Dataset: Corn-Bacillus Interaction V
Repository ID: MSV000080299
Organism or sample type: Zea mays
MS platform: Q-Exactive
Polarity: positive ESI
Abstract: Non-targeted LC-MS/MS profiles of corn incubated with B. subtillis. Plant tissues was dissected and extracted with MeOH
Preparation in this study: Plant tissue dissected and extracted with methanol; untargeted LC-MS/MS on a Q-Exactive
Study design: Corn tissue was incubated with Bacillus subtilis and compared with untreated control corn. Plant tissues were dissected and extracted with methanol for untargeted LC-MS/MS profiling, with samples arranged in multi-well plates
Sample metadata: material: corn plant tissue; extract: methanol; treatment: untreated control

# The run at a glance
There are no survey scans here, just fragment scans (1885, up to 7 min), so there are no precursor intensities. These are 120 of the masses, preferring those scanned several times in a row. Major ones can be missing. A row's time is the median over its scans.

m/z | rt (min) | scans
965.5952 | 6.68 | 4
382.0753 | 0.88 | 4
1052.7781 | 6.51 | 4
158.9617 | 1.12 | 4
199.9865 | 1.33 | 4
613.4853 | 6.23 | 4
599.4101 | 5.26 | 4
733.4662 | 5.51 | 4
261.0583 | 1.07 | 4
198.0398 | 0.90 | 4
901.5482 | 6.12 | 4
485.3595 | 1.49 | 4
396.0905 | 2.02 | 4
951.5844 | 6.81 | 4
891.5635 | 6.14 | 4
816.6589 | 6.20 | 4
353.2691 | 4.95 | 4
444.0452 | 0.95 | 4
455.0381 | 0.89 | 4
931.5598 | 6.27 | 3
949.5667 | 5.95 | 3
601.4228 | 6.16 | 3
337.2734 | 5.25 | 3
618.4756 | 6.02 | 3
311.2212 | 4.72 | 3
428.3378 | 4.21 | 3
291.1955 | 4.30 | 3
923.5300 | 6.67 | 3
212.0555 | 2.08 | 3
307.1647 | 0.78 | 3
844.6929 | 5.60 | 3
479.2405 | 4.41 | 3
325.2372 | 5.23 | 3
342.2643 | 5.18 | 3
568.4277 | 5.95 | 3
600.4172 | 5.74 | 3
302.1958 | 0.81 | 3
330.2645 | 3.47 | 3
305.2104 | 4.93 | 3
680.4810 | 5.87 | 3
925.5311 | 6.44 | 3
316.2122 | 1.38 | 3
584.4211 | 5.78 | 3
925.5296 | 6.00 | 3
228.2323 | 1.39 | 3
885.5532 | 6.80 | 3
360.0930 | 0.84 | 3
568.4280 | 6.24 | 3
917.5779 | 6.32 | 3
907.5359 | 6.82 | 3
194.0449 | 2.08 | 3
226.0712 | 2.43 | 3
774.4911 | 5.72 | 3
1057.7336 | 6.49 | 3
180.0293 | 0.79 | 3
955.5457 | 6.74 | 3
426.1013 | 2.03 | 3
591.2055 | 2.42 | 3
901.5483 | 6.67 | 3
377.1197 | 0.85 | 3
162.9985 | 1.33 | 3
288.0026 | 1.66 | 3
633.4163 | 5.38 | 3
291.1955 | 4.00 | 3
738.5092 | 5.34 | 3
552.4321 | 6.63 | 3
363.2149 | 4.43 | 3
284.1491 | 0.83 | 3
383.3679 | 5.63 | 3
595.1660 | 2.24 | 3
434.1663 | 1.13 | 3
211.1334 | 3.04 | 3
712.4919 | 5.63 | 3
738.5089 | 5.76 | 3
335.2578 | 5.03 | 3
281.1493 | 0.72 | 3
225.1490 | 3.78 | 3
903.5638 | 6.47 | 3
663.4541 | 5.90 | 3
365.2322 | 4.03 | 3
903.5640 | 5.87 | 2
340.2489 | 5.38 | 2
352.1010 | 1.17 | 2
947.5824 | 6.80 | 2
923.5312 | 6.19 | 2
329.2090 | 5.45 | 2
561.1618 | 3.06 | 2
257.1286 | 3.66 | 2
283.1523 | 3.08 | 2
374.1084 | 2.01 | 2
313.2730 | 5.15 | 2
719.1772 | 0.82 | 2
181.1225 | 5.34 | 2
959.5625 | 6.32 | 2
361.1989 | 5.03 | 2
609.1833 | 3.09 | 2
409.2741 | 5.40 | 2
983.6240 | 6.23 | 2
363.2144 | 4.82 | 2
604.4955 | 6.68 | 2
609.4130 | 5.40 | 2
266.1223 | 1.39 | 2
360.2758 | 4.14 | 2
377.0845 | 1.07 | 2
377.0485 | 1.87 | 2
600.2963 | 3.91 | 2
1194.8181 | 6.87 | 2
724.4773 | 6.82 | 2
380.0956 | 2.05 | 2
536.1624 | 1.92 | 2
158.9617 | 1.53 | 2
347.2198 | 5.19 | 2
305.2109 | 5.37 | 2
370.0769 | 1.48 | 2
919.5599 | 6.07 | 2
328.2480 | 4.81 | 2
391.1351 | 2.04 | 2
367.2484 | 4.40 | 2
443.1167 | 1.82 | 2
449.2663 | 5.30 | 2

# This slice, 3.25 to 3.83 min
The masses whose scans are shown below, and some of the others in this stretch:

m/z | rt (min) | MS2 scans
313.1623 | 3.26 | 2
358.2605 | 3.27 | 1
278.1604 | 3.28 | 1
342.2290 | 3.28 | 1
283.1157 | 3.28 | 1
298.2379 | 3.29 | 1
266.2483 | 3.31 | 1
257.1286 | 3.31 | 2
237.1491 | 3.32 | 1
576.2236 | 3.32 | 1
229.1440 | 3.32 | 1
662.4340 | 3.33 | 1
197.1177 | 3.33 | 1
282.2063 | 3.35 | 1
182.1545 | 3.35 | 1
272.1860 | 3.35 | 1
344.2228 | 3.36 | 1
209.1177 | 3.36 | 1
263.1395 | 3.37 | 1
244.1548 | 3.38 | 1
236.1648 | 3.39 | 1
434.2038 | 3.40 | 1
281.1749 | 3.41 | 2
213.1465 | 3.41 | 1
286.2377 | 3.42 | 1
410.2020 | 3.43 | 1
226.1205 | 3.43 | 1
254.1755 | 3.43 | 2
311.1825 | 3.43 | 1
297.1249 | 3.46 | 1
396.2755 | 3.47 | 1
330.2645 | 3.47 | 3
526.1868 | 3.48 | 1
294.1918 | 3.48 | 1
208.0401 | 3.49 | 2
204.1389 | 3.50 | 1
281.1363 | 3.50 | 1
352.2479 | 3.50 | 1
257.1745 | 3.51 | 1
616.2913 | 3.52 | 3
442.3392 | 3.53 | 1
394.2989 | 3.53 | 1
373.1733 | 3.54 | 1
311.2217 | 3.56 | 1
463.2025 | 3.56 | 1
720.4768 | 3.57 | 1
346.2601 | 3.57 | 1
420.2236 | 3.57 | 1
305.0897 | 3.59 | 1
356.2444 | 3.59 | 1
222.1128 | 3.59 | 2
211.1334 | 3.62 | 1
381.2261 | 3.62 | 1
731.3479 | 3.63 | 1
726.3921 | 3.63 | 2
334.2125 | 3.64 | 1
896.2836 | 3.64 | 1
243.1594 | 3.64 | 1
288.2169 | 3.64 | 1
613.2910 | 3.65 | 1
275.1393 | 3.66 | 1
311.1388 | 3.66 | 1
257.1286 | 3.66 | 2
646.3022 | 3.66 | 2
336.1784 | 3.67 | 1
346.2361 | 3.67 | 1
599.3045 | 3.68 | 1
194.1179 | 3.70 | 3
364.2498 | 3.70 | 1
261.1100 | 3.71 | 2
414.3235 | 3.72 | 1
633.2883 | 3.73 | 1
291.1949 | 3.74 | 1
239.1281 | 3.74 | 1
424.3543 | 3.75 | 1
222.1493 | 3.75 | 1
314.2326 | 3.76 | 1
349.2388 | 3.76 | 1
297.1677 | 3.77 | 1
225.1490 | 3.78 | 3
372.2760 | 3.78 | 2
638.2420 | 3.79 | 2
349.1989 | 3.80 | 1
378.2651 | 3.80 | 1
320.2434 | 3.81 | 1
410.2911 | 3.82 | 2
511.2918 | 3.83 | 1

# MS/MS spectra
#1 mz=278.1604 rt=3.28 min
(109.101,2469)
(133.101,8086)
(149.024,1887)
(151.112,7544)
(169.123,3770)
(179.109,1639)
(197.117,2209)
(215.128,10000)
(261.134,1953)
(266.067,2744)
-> Likely formula C12H20O6 ([M+NH4]+, ion C12H24NO6+).
Peaks: 109.101: C8H13+; 133.101: C10H13+; 149.024: C8H5O3+; 151.112: C10H15O+; 169.123: C10H17O2+; 197.117: C11H17O3+; 215.128: C11H19O4+; 261.134: C12H21O6+

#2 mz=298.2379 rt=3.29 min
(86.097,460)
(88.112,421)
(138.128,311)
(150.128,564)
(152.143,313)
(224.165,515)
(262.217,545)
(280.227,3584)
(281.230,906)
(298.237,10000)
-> Likely formula C17H31NO3 ([M+H]+, ion C17H32NO3+).
Peaks: 86.097: C5H12N+; 88.112: C5H14N+; 138.128: C9H16N+; 150.128: C10H16N+; 152.143: C10H18N+; 224.165: C13H22NO2+; 262.217: C17H28NO+; 280.227: C17H30NO2+; 298.237: precursor

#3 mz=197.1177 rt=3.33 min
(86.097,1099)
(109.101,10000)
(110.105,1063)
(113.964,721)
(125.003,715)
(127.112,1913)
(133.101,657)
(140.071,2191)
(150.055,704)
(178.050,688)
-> By mass alone: 140.071 C7H10NO2+, 133.101 C10H13+, 127.112 C8H15O+, 109.101 C8H13+, 86.097 C5H12N+.

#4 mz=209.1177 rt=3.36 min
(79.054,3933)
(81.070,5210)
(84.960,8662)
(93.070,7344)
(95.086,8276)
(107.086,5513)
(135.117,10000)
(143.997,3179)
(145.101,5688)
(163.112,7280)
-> Ion formula C12H17O3+; adduct and structure open.
Peaks: 79.054: C6H7+; 81.070: C6H9+; 93.070: C7H9+; 95.086: C7H11+; 107.086: C8H11+; 135.117: C10H15+; 145.101: C11H13+; 163.112: C11H15O+

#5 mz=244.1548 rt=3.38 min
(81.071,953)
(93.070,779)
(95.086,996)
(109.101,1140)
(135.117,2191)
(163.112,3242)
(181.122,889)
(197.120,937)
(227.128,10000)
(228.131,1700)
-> Likely formula C12H18O4 ([M+NH4]+, ion C12H22NO4+).
Peaks: 81.071: C6H9+; 93.070: C7H9+; 95.086: C7H11+; 109.101: C8H13+; 135.117: C10H15+; 163.112: C11H15O+; 181.122: C11H17O2+; 227.128: C12H19O4+

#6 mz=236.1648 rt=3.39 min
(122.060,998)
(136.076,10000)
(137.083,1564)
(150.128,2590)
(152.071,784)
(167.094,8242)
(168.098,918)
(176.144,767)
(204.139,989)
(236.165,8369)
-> Ion formula C14H22NO2+; adduct and structure open.
Peaks: 122.060: C7H8NO+; 136.076: C8H10NO+; 137.083: C8H11NO+•; 150.128: C10H16N+; 152.071: C8H10NO2+; 167.094: C9H13NO2+•; 176.144: C12H18N+; 204.139: C13H18NO+; 236.165: precursor

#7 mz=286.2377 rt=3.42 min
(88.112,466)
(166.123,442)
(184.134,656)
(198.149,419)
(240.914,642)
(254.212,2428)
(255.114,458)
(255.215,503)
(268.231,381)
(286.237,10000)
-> Ion formula C16H32NO3+; adduct and structure open. May be an in-source fragment.
Peaks: 88.112: C5H14N+; 184.134: C10H18NO2+; 198.149: C11H20NO2+; 254.212: C15H28NO2+; 286.237: precursor

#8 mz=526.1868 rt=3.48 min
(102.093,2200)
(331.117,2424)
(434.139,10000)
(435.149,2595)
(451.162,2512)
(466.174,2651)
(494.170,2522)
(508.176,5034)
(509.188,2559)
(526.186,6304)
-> Mass differences fit H2O to 508.176.

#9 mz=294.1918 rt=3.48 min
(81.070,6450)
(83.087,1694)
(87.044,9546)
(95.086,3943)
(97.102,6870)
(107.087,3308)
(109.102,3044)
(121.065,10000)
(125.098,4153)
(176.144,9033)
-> By mass alone: 87.044 C4H7O2+, 81.070 C6H9+. Ranked ion formulas (unconfirmed): C13H28NO6+, score 0.30.

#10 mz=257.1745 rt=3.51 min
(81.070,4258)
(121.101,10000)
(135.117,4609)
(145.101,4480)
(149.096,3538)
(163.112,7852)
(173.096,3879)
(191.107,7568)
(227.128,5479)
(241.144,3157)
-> Ion formula C14H25O4+; adduct and structure open.
Peaks: 81.070: C6H9+; 121.101: C9H13+; 135.117: C10H15+; 145.101: C11H13+; 163.112: C11H15O+; 173.096: C12H13O+; 191.107: C12H15O2+; 227.128: C12H19O4+; 241.144: C13H21O4+

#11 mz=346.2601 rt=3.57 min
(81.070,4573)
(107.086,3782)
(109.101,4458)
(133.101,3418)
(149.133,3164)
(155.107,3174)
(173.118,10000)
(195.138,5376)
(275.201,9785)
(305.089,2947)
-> Likely formula C18H32O5 ([M+NH4]+, ion C18H36NO5+). Likely class: Fatty Acyls.
Peaks: 81.070: C6H9+; 107.086: C8H11+; 109.101: C8H13+; 133.101: C10H13+; 149.133: C11H17+; 155.107: C9H15O2+; 173.118: C9H17O3+; 275.201: C18H27O2+

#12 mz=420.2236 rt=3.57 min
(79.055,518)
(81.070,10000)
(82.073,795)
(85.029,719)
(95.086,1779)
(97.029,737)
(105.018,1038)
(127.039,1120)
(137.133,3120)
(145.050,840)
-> Likely formula C19H30O9 ([M+NH4]+, ion C19H34NO9+).
Peaks: 79.055: C6H7+; 81.070: C6H9+; 85.029: C4H5O2+; 95.086: C7H11+; 97.029: C5H5O2+; 105.018: C3H5O4+; 127.039: C6H7O3+; 137.133: C10H17+; 145.050: C6H9O4+
Chance of each structure for C19H30O9 [M+NH4]+: C=CC(C)(CCC=C(C)C)OC1OC(COC(=O)CC(=O)O)C(O)C(O)C1O, p=0.44; CC(C)=CCCC(C)=CCOC1OC(COC(=O)CC(=O)O)C(O)C(O)C1O, p=0.33; something else, p=0.23

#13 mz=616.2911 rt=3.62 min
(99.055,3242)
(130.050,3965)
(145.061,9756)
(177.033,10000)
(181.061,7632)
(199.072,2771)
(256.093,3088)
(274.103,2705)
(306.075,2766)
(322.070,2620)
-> By mass alone: 145.061 C5H9N2O3+, 130.050 C5H8NO3+, 99.055 C4H7N2O+.

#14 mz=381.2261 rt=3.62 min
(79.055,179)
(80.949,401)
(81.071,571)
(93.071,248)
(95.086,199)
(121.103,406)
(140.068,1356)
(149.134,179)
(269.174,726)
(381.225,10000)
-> Ion formula probably C21H33O6+. A better scan would help confirm this.

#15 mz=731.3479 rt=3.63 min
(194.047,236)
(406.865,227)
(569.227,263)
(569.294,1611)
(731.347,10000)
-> Likely formula C33H56O16 ([M+Na]+, ion C33H56NaO16+). Another ion of the same compound would help confirm this.
Peaks: 569.294: C27H46NaO11+; 731.347: precursor

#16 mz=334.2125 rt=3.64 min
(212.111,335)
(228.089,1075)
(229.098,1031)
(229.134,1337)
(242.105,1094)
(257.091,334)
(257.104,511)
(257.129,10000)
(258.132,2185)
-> Ion formula probably C18H28N3O3+.
Peaks: 229.134: C14H17N2O+; 257.129: C15H17N2O2+

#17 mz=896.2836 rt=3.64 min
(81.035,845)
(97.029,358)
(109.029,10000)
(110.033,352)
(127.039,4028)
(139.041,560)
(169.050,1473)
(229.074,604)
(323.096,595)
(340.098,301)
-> Ion formula probably C40H50NO22+. A better scan would help confirm this.
Peaks: 109.029: C6H5O2+; 127.039: C6H7O3+; 169.050: C8H9O4+

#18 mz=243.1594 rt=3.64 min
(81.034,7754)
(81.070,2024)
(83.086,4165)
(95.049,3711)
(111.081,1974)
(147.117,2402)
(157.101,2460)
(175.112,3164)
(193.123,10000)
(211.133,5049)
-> Likely formula C13H22O4 ([M+H]+, ion C13H23O4+).
Peaks: 81.034: C5H5O+; 81.070: C6H9+; 83.086: C6H11+; 95.049: C6H7O+; 111.081: C7H11O+; 147.117: C11H15+; 157.101: C12H13+; 175.112: C12H15O+; 193.123: C12H17O2+; 211.133: C12H19O3+

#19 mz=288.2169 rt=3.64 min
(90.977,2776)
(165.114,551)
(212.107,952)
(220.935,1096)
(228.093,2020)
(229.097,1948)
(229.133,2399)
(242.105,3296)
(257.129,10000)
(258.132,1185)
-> Ion formula probably C15H30NO4+. The call may need more than this one scan. Some main peaks are unassigned, so the spectrum may be mixed.

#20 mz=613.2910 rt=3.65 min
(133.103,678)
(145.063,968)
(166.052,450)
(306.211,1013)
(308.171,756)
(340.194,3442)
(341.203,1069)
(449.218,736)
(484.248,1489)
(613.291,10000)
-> Mass differences fit C5H7NO3 to 484.248.

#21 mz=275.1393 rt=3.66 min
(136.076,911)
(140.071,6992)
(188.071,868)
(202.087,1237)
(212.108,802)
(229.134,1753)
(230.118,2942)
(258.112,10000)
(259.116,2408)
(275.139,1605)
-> Ion formula C15H19N2O3+; adduct and structure open.
Peaks: 136.076: C8H10NO+; 140.071: C7H10NO2+; 188.071: C11H10NO2+; 202.087: C12H12NO2+; 212.108: C14H14NO+; 229.134: C14H17N2O+; 230.118: C14H16NO2+; 258.112: C15H16NO3+; 275.139: precursor

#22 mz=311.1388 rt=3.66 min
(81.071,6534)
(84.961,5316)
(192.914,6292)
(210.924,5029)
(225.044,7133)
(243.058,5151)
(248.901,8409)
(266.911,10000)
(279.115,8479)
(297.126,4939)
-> Unassigned.

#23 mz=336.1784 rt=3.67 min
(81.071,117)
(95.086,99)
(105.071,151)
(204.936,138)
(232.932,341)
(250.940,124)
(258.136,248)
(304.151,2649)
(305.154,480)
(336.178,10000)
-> Ion formula probably C16H27NNaO5+.
Peaks: 81.071: C6H9+; 304.151: C15H23NNaO4+; 336.178: precursor

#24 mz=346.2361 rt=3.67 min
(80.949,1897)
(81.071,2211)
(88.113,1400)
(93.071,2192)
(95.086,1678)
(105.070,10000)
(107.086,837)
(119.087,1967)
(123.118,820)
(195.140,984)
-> By mass alone: 123.118 C9H15+, 107.086 C8H11+, 105.070 C8H9+, 95.086 C7H11+, 88.113 C5H14N+.

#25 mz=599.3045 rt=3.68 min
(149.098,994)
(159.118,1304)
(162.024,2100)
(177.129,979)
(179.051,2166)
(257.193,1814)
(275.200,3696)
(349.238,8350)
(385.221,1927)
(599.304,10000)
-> Mass differences fit C12H20O10 to 275.200.

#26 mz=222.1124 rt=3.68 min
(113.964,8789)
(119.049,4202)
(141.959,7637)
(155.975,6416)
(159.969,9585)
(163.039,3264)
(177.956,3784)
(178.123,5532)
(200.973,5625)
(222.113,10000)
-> Ion formula probably C12H16NO3+. A better scan would help confirm this. Some main peaks are unassigned, so the spectrum may be mixed.

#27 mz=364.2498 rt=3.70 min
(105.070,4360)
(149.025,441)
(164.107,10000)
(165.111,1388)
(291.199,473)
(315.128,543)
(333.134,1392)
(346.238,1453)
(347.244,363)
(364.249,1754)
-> Mass differences fit H2O to 346.238. Ranked ion formulas (unconfirmed): C21H34NO4+, score 0.78. Under C21H34NO4+: assigned product ions: 346.238 C21H32NO3+, 164.107 C10H14NO+, 105.070 C8H9+.

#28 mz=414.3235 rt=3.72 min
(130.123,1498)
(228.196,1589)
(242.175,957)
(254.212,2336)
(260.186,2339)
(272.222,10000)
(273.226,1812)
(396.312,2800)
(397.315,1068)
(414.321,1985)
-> Ion formula probably C23H44NO5+. A better scan would help confirm this.
Peaks: 130.123: C7H16NO+; 228.196: C13H26NO2+; 242.175: C13H24NO3+; 254.212: C15H28NO2+; 260.186: C13H26NO4+; 272.222: C15H30NO3+; 396.312: C23H42NO4+; 414.321: precursor

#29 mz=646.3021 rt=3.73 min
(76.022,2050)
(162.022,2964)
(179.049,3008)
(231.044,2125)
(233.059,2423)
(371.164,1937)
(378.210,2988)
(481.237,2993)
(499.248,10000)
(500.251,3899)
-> Unassigned.

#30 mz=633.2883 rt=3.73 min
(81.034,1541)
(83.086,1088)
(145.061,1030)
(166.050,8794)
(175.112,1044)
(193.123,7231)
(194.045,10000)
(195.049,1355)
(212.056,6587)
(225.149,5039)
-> By mass alone: 145.061 C5H9N2O3+, 83.086 C6H11+, 81.034 C5H5O+.

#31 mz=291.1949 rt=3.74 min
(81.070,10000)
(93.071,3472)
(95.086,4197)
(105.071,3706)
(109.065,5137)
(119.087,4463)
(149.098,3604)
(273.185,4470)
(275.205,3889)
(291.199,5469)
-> Mass differences fit H2O to 273.185. By mass alone: 109.065 C7H9O+, 95.086 C7H11+, 81.070 C6H9+. Ranked ion formulas (unconfirmed): C18H27O3+, score 0.38.

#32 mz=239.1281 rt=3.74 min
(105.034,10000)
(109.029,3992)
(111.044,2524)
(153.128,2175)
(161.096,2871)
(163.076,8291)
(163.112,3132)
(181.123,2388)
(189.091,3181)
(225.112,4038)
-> Likely formula C13H18O4 ([M+H]+, ion C13H19O4+).
Peaks: 105.034: C7H5O+; 109.029: C6H5O2+; 111.044: C6H7O2+; 153.128: C10H17O+; 161.096: C11H13O+; 163.076: C10H11O2+; 163.112: C11H15O+; 181.123: C11H17O2+; 189.091: C12H13O2+; 225.112: C12H17O4+

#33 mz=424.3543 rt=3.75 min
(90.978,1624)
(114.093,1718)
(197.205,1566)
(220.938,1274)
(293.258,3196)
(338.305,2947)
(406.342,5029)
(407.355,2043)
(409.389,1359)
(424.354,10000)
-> Ion formula probably C24H46N3O3+. A better scan would help confirm this.
Peaks: 293.258: C18H33N2O+; 338.305: C21H40NO2+; 406.342: C24H44N3O2+; 424.354: precursor

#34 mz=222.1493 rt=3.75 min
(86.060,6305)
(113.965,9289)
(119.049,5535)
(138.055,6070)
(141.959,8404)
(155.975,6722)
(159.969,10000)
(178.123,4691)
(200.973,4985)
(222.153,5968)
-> Ion formula probably C13H20NO2+. A better scan would help confirm this. Some main peaks are unassigned, so the spectrum may be mixed.

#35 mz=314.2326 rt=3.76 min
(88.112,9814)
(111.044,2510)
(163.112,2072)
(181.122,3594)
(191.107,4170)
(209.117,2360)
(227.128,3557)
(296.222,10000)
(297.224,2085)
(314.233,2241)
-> Ion formula probably C17H32NO4+.
Peaks: 88.112: C5H14N+; 111.044: C6H7O2+; 163.112: C11H15O+; 181.122: C11H17O2+; 227.128: C12H19O4+; 296.222: C17H30NO3+; 314.233: precursor

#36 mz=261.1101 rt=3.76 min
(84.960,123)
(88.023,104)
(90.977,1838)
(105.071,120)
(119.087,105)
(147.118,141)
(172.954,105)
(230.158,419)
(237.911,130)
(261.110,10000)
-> Elutes with scan 32, and together they fit one molecule, C13H18O4, as [M+H]+ there and [M+Na]+ here. Without that clue: Likely inorganic or metal-containing ion.

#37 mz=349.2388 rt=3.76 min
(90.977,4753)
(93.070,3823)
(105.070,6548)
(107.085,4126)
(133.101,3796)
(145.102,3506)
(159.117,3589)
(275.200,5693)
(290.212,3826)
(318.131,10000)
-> By mass alone: 159.117 C12H15+, 145.102 C11H13+, 133.101 C10H13+, 107.085 C8H11+, 105.070 C8H9+, 93.070 C7H9+.

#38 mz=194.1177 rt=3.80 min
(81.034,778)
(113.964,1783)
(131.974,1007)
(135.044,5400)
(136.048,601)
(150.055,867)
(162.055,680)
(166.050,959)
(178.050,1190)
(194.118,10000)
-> Likely formula C11H15NO2 ([M+H]+, ion C11H16NO2+).
Peaks: 81.034: C5H5O+; 135.044: C8H7O2+; 150.055: C8H8NO2+; 194.118: precursor

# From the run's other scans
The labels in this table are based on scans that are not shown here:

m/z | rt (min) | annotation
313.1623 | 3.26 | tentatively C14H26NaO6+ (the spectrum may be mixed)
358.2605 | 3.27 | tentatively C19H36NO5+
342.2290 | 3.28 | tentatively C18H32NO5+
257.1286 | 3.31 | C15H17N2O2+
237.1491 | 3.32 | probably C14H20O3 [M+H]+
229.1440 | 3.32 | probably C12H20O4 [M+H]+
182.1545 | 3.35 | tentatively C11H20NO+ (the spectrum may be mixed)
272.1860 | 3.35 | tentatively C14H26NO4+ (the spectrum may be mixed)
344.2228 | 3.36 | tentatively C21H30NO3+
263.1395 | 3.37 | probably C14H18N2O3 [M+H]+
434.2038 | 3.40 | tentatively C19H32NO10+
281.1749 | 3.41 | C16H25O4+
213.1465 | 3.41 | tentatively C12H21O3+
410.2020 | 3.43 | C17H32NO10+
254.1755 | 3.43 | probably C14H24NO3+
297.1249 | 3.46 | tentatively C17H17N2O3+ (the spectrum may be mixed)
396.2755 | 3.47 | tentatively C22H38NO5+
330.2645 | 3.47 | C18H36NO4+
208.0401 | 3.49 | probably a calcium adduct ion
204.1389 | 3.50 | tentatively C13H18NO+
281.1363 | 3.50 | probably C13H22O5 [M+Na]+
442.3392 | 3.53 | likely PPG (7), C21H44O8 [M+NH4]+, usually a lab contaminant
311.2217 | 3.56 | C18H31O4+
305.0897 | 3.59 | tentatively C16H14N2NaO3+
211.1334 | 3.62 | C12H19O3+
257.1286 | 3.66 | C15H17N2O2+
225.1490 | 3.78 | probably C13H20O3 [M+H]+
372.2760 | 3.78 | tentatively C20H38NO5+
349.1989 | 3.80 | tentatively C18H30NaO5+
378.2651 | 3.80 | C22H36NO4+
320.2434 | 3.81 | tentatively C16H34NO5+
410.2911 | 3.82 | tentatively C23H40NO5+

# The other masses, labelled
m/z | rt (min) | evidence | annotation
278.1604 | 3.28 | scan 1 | probably C12H20O6 [M+NH4]+
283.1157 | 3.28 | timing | probably [M+Na]+ of the molecule that gives 278.1604 (C12H20O6)
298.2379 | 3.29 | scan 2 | probably C17H31NO3 [M+H]+
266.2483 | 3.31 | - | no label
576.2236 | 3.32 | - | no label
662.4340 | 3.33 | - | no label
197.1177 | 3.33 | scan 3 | no label
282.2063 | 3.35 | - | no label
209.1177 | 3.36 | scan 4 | C12H17O3+
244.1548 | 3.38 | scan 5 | probably C12H18O4 [M+NH4]+
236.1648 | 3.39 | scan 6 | C14H22NO2+
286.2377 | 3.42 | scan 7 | probably C16H32NO3+
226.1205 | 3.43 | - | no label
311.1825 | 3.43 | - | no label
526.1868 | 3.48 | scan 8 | no label
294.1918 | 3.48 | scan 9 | no label
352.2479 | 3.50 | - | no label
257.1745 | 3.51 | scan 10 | C14H25O4+
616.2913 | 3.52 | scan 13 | no label
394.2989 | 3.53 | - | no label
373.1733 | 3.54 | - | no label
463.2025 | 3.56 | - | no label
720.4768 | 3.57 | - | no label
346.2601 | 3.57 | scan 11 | probably C18H32O5 [M+NH4]+
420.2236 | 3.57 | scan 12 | probably C19H30O9 [M+NH4]+
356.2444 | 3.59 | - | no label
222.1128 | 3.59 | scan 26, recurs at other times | tentatively C12H16NO3+ (the spectrum may be mixed) (perhaps background, or a peak's tail)
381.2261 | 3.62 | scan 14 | tentatively C21H33O6+
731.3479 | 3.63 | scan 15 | probably C33H56O16 [M+Na]+
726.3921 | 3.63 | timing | probably [M+NH4]+ of the molecule that gives 731.3479 (C33H56O16)
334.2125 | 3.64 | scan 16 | tentatively C18H28N3O3+
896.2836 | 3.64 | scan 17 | tentatively C40H50NO22+
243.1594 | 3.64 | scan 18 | probably C13H22O4 [M+H]+
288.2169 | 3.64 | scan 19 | tentatively C15H30NO4+ (the spectrum may be mixed)
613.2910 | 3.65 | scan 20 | no label
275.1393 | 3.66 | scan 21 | C15H19N2O3+
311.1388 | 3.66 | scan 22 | no label
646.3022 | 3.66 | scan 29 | no label
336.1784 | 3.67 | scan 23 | tentatively C16H27NNaO5+
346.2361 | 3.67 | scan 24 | no label
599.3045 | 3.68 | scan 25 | no label
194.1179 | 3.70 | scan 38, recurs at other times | probably C11H15NO2 [M+H]+ (perhaps background, or a peak's tail)
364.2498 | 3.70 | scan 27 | no label
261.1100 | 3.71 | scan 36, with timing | probably [M+Na]+ of the molecule that gives 239.1281 (C13H18O4)
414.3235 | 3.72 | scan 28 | tentatively C23H44NO5+
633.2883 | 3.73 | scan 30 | no label
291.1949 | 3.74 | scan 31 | no label
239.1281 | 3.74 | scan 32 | probably C13H18O4 [M+H]+
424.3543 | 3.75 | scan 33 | tentatively C24H46N3O3+
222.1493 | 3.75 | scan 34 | tentatively C13H20NO2+ (the spectrum may be mixed)
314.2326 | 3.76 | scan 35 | tentatively C17H32NO4+
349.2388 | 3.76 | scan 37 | no label
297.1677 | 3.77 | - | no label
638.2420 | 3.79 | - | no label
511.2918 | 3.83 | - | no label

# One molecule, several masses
- At 3.28 min, 2 masses probably come from one molecule, C12H20O6: 278.1604 [M+NH4]+ and 283.1157 [M+Na]+.
- At 3.63 min, 2 masses probably come from one molecule, C33H56O16: 731.3479 [M+Na]+ and 726.3921 [M+NH4]+.
- At 3.74 min, 2 masses probably come from one molecule, C13H18O4: 239.1281 [M+H]+ and 261.1100 [M+Na]+.